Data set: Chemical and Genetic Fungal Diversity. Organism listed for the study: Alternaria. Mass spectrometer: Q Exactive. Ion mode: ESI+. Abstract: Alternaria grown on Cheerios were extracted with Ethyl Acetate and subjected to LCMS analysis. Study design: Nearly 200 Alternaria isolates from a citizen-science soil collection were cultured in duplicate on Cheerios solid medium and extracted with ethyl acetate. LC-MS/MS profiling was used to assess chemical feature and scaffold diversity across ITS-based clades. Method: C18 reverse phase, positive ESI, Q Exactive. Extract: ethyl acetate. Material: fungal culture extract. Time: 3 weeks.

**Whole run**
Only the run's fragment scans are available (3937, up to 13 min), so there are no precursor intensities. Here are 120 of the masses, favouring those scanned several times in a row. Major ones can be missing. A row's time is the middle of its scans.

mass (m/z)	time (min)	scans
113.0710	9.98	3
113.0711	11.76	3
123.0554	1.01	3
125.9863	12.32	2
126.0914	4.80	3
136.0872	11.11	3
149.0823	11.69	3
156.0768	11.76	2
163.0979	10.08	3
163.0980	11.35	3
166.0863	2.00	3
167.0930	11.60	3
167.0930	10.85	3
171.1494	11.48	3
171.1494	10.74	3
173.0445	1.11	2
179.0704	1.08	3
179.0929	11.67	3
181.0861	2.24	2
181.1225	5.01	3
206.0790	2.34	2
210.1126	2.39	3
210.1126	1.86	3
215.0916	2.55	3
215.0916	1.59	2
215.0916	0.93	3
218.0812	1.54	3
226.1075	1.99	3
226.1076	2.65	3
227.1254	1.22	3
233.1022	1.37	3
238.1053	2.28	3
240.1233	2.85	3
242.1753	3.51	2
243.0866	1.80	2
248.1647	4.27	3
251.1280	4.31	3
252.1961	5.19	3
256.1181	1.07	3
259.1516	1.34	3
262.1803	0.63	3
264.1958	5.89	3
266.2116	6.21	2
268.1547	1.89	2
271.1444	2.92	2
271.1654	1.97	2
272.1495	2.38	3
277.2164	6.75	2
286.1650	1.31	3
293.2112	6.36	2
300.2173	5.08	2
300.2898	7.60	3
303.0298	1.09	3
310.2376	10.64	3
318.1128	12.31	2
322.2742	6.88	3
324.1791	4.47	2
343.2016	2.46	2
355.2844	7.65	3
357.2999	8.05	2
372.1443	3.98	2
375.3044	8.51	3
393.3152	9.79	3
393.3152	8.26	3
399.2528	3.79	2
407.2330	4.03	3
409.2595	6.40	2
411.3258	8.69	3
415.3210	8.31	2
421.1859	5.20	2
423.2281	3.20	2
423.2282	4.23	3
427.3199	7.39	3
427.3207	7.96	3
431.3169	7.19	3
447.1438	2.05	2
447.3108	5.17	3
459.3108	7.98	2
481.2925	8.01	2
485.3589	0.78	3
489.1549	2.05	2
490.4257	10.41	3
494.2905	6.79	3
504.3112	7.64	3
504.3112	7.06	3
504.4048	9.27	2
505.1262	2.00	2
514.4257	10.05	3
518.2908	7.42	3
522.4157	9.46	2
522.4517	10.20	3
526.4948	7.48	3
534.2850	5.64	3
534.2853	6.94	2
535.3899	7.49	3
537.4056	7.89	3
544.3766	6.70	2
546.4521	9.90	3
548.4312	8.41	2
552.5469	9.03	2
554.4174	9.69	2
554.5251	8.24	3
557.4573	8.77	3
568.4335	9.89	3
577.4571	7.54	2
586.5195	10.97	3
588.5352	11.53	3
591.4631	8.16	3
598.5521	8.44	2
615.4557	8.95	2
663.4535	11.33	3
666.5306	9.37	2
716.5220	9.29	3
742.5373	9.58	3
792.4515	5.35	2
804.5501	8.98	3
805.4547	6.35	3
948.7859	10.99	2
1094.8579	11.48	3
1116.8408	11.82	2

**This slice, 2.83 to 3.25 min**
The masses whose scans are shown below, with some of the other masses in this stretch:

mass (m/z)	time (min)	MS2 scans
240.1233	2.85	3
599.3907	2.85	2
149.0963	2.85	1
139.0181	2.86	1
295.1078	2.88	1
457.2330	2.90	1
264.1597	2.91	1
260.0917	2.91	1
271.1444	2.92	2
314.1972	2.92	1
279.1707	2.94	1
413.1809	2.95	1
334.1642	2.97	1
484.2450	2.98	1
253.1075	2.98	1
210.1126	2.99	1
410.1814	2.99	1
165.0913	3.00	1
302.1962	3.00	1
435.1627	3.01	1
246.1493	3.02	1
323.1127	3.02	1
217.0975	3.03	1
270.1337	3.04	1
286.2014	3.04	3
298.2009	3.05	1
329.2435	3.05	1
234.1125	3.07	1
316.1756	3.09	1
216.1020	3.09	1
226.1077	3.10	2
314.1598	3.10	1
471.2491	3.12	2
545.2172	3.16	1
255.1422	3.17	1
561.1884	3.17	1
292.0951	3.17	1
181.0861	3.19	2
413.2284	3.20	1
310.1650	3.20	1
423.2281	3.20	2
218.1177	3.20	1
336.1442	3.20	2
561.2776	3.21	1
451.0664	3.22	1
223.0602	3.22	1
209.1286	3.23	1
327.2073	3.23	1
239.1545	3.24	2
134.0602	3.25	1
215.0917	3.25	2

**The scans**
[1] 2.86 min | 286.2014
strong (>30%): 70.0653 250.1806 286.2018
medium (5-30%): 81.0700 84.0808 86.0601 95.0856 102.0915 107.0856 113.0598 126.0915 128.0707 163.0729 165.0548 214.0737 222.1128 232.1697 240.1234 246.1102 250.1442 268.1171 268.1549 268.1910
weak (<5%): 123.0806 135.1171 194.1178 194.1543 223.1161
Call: The ion is C15H28NO4+.
Annotated peaks:
  286.2018 C15H28NO4+ (precursor)
  268.1910 C15H26NO3+ (loss of H2O)
  250.1806 C15H24NO2+ (loss of 2 H2O)
  232.1697 C15H22NO+ (loss of 3 H2O)
  194.1543 C12H20NO+ (loss of C3H8O3)
  128.0707 C6H10NO2+
  126.0915 C7H12NO+
  123.0806 C8H11O+
  113.0598 C6H9O2+
  107.0856 C8H11+
  102.0915 C5H12NO+
  95.0856 C7H11+
  86.0601 C4H8NO+
  84.0808 C5H10N+
  81.0700 C6H9+
  70.0653 C4H8N+

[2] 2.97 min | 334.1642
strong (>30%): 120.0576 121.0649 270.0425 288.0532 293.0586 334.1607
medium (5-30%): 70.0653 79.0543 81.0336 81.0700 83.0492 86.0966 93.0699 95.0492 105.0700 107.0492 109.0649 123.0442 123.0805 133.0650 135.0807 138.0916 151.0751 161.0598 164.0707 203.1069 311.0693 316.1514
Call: Low-mass fragments fit 138.0916 C8H12NO+, 135.0807 C9H11O+, 123.0805 C8H11O+, 123.0442 C7H7O2+, 121.0649 C8H9O+, 109.0649 C7H9O+, 107.0492 C7H7O+, 105.0700 C8H9+, 95.0492 C6H7O+, 93.0699 C7H9+, 86.0966 C5H12N+, 83.0492 C5H7O+, 81.0700 C6H9+, 81.0336 C5H5O+, 79.0543 C6H7+, 70.0653 C4H8N+.

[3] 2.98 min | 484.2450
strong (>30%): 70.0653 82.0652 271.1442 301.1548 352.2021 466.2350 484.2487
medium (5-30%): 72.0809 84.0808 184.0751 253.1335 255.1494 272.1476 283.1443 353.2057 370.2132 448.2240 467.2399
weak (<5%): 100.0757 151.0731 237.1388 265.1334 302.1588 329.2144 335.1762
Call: Ion formula probably C26H34N3O6+.
Annotated peaks:
  484.2487 C26H34N3O6+ (precursor)
  466.2350 C26H32N3O5+ (loss of H2O)
  448.2240 C26H30N3O4+ (loss of 2 H2O)
  370.2132 C21H28N3O3+
  352.2021 C21H26N3O2+
  335.1762 C21H23N2O2+
  301.1548 C17H21N2O3+
  283.1443 C17H19N2O2+
  271.1442 C16H19N2O2+
  265.1334 C17H17N2O+
  255.1494 C16H19N2O+
  253.1335 C16H17N2O+
  237.1388 C16H17N2+
  184.0751 C12H10NO+
  84.0808 C5H10N+
  82.0652 C5H8N+
  72.0809 C4H10N+
  70.0653 C4H8N+

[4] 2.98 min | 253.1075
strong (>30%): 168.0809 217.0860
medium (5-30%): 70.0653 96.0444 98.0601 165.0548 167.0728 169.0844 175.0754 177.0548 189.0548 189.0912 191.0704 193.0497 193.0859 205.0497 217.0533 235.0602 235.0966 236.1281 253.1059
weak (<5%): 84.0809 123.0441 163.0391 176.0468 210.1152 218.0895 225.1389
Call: Mass differences fit 2 H2O to 217.0860. Low-mass fragments fit 98.0601 C5H8NO+, 96.0444 C5H6NO+, 70.0653 C4H8N+. Possible markers: 70.0653 (proline immonium).

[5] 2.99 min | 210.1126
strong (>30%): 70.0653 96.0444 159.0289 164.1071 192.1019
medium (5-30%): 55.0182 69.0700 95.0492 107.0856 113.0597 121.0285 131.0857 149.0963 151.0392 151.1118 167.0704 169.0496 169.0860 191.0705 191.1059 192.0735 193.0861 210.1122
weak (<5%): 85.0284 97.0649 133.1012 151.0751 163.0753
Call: C11H16NO3+; most likely C11H15NO3 as [M+H]+. No structure assigned.
Annotated peaks:
  210.1122 C11H16NO3+ (precursor)
  193.0861 C11H13O3+ (loss of NH3)
  192.1019 C11H14NO2+ (loss of H2O)
  169.0860 C9H13O3+ (loss of C2H3N)
  167.0704 C9H11O3+ (loss of C2H5N)
  164.1071 C10H14NO+ (loss of CH2O2)
  163.0753 C10H11O2+ (loss of CH5NO)
  151.1118 C10H15O+ (loss of CHNO2)
  151.0751 C9H11O2+ (loss of C2H5NO)
  151.0392 C8H7O3+ (loss of C3H9N)
  149.0963 C10H13O+ (loss of CH3NO2)
  133.1012 C10H13+ (loss of CH3NO3)
  131.0857 C10H11+ (loss of CH5NO3)
  121.0285 C7H5O2+ (loss of C4H11NO)
  113.0597 C6H9O2+ (loss of C5H7NO)
  107.0856 C8H11+
  97.0649 C6H9O+
  96.0444 C5H6NO+
  95.0492 C6H7O+
  85.0284 C4H5O2+
  70.0653 C4H8N+
  69.0700 C5H9+
  55.0182 C3H3O+

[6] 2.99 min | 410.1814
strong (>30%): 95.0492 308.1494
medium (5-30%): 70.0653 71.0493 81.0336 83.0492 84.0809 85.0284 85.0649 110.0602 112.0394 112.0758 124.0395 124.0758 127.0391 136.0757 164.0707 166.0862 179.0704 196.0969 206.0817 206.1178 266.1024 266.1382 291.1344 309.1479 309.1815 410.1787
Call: Ion formula probably C20H28NO8+.
Annotated peaks:
  410.1787 C20H28NO8+ (precursor)
  308.1494 C16H22NO5+
  266.1382 C14H20NO4+
  266.1024 C13H16NO5+
  206.1178 C12H16NO2+
  206.0817 C11H12NO3+
  196.0969 C10H14NO3+
  179.0704 C10H11O3+
  166.0862 C9H12NO2+
  164.0707 C9H10NO2+
  136.0757 C8H10NO+
  127.0391 C6H7O3+
  124.0758 C7H10NO+
  124.0395 C6H6NO2+
  112.0758 C6H10NO+
  112.0394 C5H6NO2+
  110.0602 C6H8NO+
  95.0492 C6H7O+
  85.0649 C5H9O+
  85.0284 C4H5O2+
  84.0809 C5H10N+
  83.0492 C5H7O+
  81.0336 C5H5O+
  71.0493 C4H7O+
  70.0653 C4H8N+

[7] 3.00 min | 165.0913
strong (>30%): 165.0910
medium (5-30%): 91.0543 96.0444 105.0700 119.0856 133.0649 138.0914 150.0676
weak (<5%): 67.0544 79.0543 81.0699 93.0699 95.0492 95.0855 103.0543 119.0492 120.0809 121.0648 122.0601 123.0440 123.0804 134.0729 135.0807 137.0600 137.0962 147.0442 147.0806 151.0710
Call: Mass differences fit CH2O to 135.0807, CH4O to 133.0649, CH2O2 to 119.0856, C2H4O2 to 105.0700. Low-mass fragments fit 137.0962 C9H13O+, 137.0600 C8H9O2+, 135.0807 C9H11O+, 123.0804 C8H11O+, 123.0440 C7H7O2+, 122.0601 C7H8NO+, 121.0648 C8H9O+, 120.0809 C8H10N+, 119.0856 C9H11+, 105.0700 C8H9+, 103.0543 C8H7+, 96.0444 C5H6NO+, 95.0855 C7H11+, 95.0492 C6H7O+, 93.0699 C7H9+, 91.0543 C7H7+, 81.0699 C6H9+, 79.0543 C6H7+, 67.0544 C5H7+. Possible markers: 120.0809 (phenylalanine immonium), 91.0543 (benzyl or tropylium).

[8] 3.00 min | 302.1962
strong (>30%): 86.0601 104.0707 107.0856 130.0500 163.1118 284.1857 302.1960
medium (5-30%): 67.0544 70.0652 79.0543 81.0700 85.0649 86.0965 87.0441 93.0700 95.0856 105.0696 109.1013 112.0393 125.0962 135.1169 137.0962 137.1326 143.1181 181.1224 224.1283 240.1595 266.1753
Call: C15H28NO5+; most likely C15H27NO5 as [M+H]+. No structure assigned.
Annotated peaks:
  302.1960 C15H28NO5+ (precursor)
  284.1857 C15H26NO4+ (loss of H2O)
  266.1753 C15H24NO3+ (loss of 2 H2O)
  240.1595 C13H22NO3+ (loss of C2H6O2)
  224.1283 C12H18NO3+
  181.1224 C11H17O2+
  163.1118 C11H15O+
  137.1326 C10H17+
  137.0962 C9H13O+
  135.1169 C10H15+
  130.0500 C5H8NO3+
  125.0962 C8H13O+
  112.0393 C5H6NO2+
  109.1013 C8H13+
  107.0856 C8H11+
  105.0696 C8H9+
  104.0707 C4H10NO2+
  95.0856 C7H11+
  93.0700 C7H9+
  87.0441 C4H7O2+
  86.0965 C5H12N+
  86.0601 C4H8NO+
  85.0649 C5H9O+
  81.0700 C6H9+
  79.0543 C6H7+
  70.0652 C4H8N+
  67.0544 C5H7+

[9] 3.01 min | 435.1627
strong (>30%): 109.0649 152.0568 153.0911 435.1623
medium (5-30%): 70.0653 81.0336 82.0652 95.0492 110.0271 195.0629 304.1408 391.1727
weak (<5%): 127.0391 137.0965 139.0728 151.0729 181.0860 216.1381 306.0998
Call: C20H28NaO9+; most likely C20H28O9 as [M+Na]+. No structure assigned. Another ion of the same compound would help confirm this.
Annotated peaks:
  435.1623 C20H28NaO9+ (precursor)
  391.1727 C19H28NaO7+ (loss of CO2)
  195.0629 C8H12NaO4+
  153.0911 C9H13O2+
  151.0729 C7H12NaO2+
  127.0391 C6H7O3+
  109.0649 C7H9O+
  95.0492 C6H7O+
  81.0336 C5H5O+

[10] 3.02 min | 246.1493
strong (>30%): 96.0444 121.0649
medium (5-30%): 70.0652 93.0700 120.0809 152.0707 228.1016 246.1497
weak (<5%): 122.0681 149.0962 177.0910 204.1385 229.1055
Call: C15H20NO2+; most likely C15H19NO2 as [M+H]+. No structure assigned.
Structure candidates for C15H19NO2 [M+H]+, most likely first:
  0.16 CC=CC=CC=CC(=O)C(C)C(=O)N1C=CCC1 (in silico)
  0.84 none of these
Annotated peaks:
  246.1497 C15H20NO2+ (precursor)
  177.0910 C11H13O2+ (loss of C4H7N)
  152.0707 C8H10NO2+ (loss of C7H10)
  121.0649 C8H9O+
  120.0809 C8H10N+
  96.0444 C5H6NO+
  93.0700 C7H9+
  70.0652 C4H8N+

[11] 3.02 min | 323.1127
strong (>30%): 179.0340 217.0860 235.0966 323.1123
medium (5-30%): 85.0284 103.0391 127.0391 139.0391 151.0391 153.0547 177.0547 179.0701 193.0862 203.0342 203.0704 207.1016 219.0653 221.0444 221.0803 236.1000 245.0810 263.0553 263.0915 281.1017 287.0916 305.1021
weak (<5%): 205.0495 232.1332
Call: The ion is C16H19O7+.
Annotated peaks:
  323.1123 C16H19O7+ (precursor)
  305.1021 C16H17O6+ (loss of H2O)
  287.0916 C16H15O5+ (loss of 2 H2O)
  281.1017 C14H17O6+ (loss of C2H2O)
  263.0915 C14H15O5+ (loss of C2H4O2)
  263.0553 C13H11O6+ (loss of C3H8O)
  245.0810 C14H13O4+ (loss of C2H6O3)
  235.0966 C13H15O4+ (loss of C3H4O3)
  221.0803 C12H13O4+
  221.0444 C11H9O5+
  219.0653 C12H11O4+
  217.0860 C13H13O3+
  207.1016 C12H15O3+
  205.0495 C11H9O4+
  203.0704 C12H11O3+
  203.0342 C11H7O4+
  193.0862 C11H13O3+
  179.0701 C10H11O3+
  179.0340 C9H7O4+
  177.0547 C10H9O3+
  153.0547 C8H9O3+
  151.0391 C8H7O3+
  139.0391 C7H7O3+
  127.0391 C6H7O3+
  103.0391 C4H7O3+
  85.0284 C4H5O2+

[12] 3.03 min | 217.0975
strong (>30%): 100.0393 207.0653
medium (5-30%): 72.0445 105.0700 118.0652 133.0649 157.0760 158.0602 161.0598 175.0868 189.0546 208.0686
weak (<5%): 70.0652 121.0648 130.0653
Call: The ion is C12H13N2O2+. Some main peaks are unassigned, so the spectrum may be mixed.

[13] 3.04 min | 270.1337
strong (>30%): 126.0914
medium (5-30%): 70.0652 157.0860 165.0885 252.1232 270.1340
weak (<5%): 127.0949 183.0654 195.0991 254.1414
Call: Ion formula probably C13H20NO5+.
Annotated peaks:
  270.1340 C13H20NO5+ (precursor)
  252.1232 C13H18NO4+ (loss of H2O)
  157.0860 C8H13O3+
  126.0914 C7H12NO+
  70.0652 C4H8N+

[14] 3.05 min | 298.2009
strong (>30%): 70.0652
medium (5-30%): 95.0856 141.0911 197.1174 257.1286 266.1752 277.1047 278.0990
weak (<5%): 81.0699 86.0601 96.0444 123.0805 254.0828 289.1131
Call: C16H28NO4+; most likely C16H27NO4 as [M+H]+. No structure assigned.
Annotated peaks:
  266.1752 C15H24NO3+ (loss of CH4O)
  197.1174 C11H17O3+
  141.0911 C8H13O2+
  96.0444 C5H6NO+
  95.0856 C7H11+
  70.0652 C4H8N+

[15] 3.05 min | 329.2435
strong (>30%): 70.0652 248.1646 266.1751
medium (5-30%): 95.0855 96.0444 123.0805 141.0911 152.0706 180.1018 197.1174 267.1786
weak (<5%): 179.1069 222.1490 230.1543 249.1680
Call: C17H33N2O4+; most likely C17H29NO4 as [M+NH4]+. No structure assigned.
Annotated peaks:
  266.1751 C15H24NO3+
  248.1646 C15H22NO2+
  197.1174 C11H17O3+
  180.1018 C10H14NO2+
  152.0706 C8H10NO2+
  141.0911 C8H13O2+
  123.0805 C8H11O+
  96.0444 C5H6NO+
  95.0855 C7H11+
  70.0652 C4H8N+

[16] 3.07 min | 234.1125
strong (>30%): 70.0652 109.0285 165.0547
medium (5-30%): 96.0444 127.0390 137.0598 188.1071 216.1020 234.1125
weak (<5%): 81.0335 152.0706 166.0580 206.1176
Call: C13H16NO3+; most likely C13H15NO3 as [M+H]+. No structure assigned.
Annotated peaks:
  234.1125 C13H16NO3+ (precursor)
  216.1020 C13H14NO2+ (loss of H2O)
  188.1071 C12H14NO+ (loss of CH2O2)
  165.0547 C9H9O3+ (loss of C4H7N)
  152.0706 C8H10NO2+ (loss of C5H6O)
  137.0598 C8H9O2+ (loss of C5H7NO)
  127.0390 C6H7O3+
  109.0285 C6H5O2+
  96.0444 C5H6NO+
  70.0652 C4H8N+

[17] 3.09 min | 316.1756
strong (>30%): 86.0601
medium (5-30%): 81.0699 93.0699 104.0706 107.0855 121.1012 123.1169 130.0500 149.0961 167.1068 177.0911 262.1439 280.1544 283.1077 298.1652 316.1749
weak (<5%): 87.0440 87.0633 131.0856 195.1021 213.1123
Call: C15H26NO6+; most likely C15H25NO6 as [M+H]+. No structure assigned. Likely class: Carboxylic acids and derivatives.
Annotated peaks:
  316.1749 C15H26NO6+ (precursor)
  298.1652 C15H24NO5+ (loss of H2O)
  280.1544 C15H22NO4+ (loss of 2 H2O)
  262.1439 C15H20NO3+ (loss of 3 H2O)
  167.1068 C10H15O2+
  149.0961 C10H13O+
  131.0856 C10H11+
  130.0500 C5H8NO3+
  123.1169 C9H15+
  121.1012 C9H13+
  107.0855 C8H11+
  104.0706 C4H10NO2+
  93.0699 C7H9+
  86.0601 C4H8NO+
  81.0699 C6H9+

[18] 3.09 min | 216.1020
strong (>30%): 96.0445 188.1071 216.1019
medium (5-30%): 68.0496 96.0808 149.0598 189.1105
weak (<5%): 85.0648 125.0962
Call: Elutes with scan 16, and together they fit one molecule, C13H15NO3, as [M+H]+ there and [M+H-H2O]+ here. So this ion is probably C13H14NO2+.
Annotated peaks:
  216.1019 C13H14NO2+ (precursor)
  188.1071 C12H14NO+ (loss of CO)
  149.0598 C9H9O2+ (loss of C4H5N)
  96.0808 C6H10N+
  96.0445 C5H6NO+
  68.0496 C4H6N+

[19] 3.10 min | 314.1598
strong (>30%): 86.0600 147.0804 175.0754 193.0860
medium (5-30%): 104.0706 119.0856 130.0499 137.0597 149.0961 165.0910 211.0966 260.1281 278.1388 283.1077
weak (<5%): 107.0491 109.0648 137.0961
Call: C15H24NO6+; most likely C15H23NO6 as [M+H]+. No structure assigned.
Annotated peaks:
  278.1388 C15H20NO4+ (loss of 2 H2O)
  260.1281 C15H18NO3+ (loss of 3 H2O)
  211.0966 C11H15O4+
  193.0860 C11H13O3+
  165.0910 C10H13O2+
  149.0961 C10H13O+
  147.0804 C10H11O+
  137.0597 C8H9O2+
  130.0499 C5H8NO3+
  119.0856 C9H11+
  107.0491 C7H7O+
  104.0706 C4H10NO2+
  86.0600 C4H8NO+

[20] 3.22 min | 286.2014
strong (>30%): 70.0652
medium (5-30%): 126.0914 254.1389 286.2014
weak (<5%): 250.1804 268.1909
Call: The ion is C15H28NO4+.
Annotated peaks:
  286.2014 C15H28NO4+ (precursor)
  268.1909 C15H26NO3+ (loss of H2O)
  126.0914 C7H12NO+
  70.0652 C4H8N+

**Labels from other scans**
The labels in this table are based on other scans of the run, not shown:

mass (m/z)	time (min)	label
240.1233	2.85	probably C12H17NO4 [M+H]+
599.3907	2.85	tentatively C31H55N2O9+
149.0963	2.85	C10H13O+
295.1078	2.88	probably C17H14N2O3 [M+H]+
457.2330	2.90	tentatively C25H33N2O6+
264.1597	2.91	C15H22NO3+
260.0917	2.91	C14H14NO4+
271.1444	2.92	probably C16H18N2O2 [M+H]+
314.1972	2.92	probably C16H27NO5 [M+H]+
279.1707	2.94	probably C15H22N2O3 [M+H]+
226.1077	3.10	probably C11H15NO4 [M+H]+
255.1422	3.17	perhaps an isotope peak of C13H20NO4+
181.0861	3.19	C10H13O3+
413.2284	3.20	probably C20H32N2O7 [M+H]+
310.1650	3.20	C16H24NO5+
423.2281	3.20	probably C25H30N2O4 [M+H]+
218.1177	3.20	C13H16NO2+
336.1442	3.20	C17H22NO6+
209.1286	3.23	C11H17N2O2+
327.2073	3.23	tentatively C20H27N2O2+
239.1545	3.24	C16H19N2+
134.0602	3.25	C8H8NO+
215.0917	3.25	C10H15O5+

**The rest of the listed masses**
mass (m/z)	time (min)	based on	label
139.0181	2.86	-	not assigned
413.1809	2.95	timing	probably [M+H]+ of the molecule that gives 435.1627 (C20H28O9)
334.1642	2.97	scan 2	not assigned
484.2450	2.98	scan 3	tentatively C26H34N3O6+
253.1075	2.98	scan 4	not assigned
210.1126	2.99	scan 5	probably C11H15NO3 [M+H]+
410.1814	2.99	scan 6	tentatively C20H28NO8+
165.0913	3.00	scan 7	not assigned
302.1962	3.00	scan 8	probably C15H27NO5 [M+H]+
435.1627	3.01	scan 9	probably C20H28O9 [M+Na]+
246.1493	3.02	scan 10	probably C15H19NO2 [M+H]+
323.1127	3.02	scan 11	C16H19O7+
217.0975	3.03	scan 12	probably C12H13N2O2+ (the spectrum may be mixed)
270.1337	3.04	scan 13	tentatively C13H20NO5+
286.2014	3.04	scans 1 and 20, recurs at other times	C15H28NO4+ (perhaps background, or a peak's tail)
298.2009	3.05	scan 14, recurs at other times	probably C16H27NO4 [M+H]+ (perhaps background, or a peak's tail)
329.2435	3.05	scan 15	probably C17H29NO4 [M+NH4]+
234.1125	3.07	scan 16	probably C13H15NO3 [M+H]+
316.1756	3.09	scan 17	probably C15H25NO6 [M+H]+
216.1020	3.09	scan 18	C13H14NO2+
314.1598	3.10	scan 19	probably C15H23NO6 [M+H]+
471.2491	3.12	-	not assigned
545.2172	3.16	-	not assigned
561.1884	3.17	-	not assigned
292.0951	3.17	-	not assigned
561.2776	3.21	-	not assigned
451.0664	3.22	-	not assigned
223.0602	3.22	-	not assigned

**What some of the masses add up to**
- At 3.01 min, 2 masses probably come from one molecule, C20H28O9: 435.1627 [M+Na]+ and 413.1809 [M+H]+.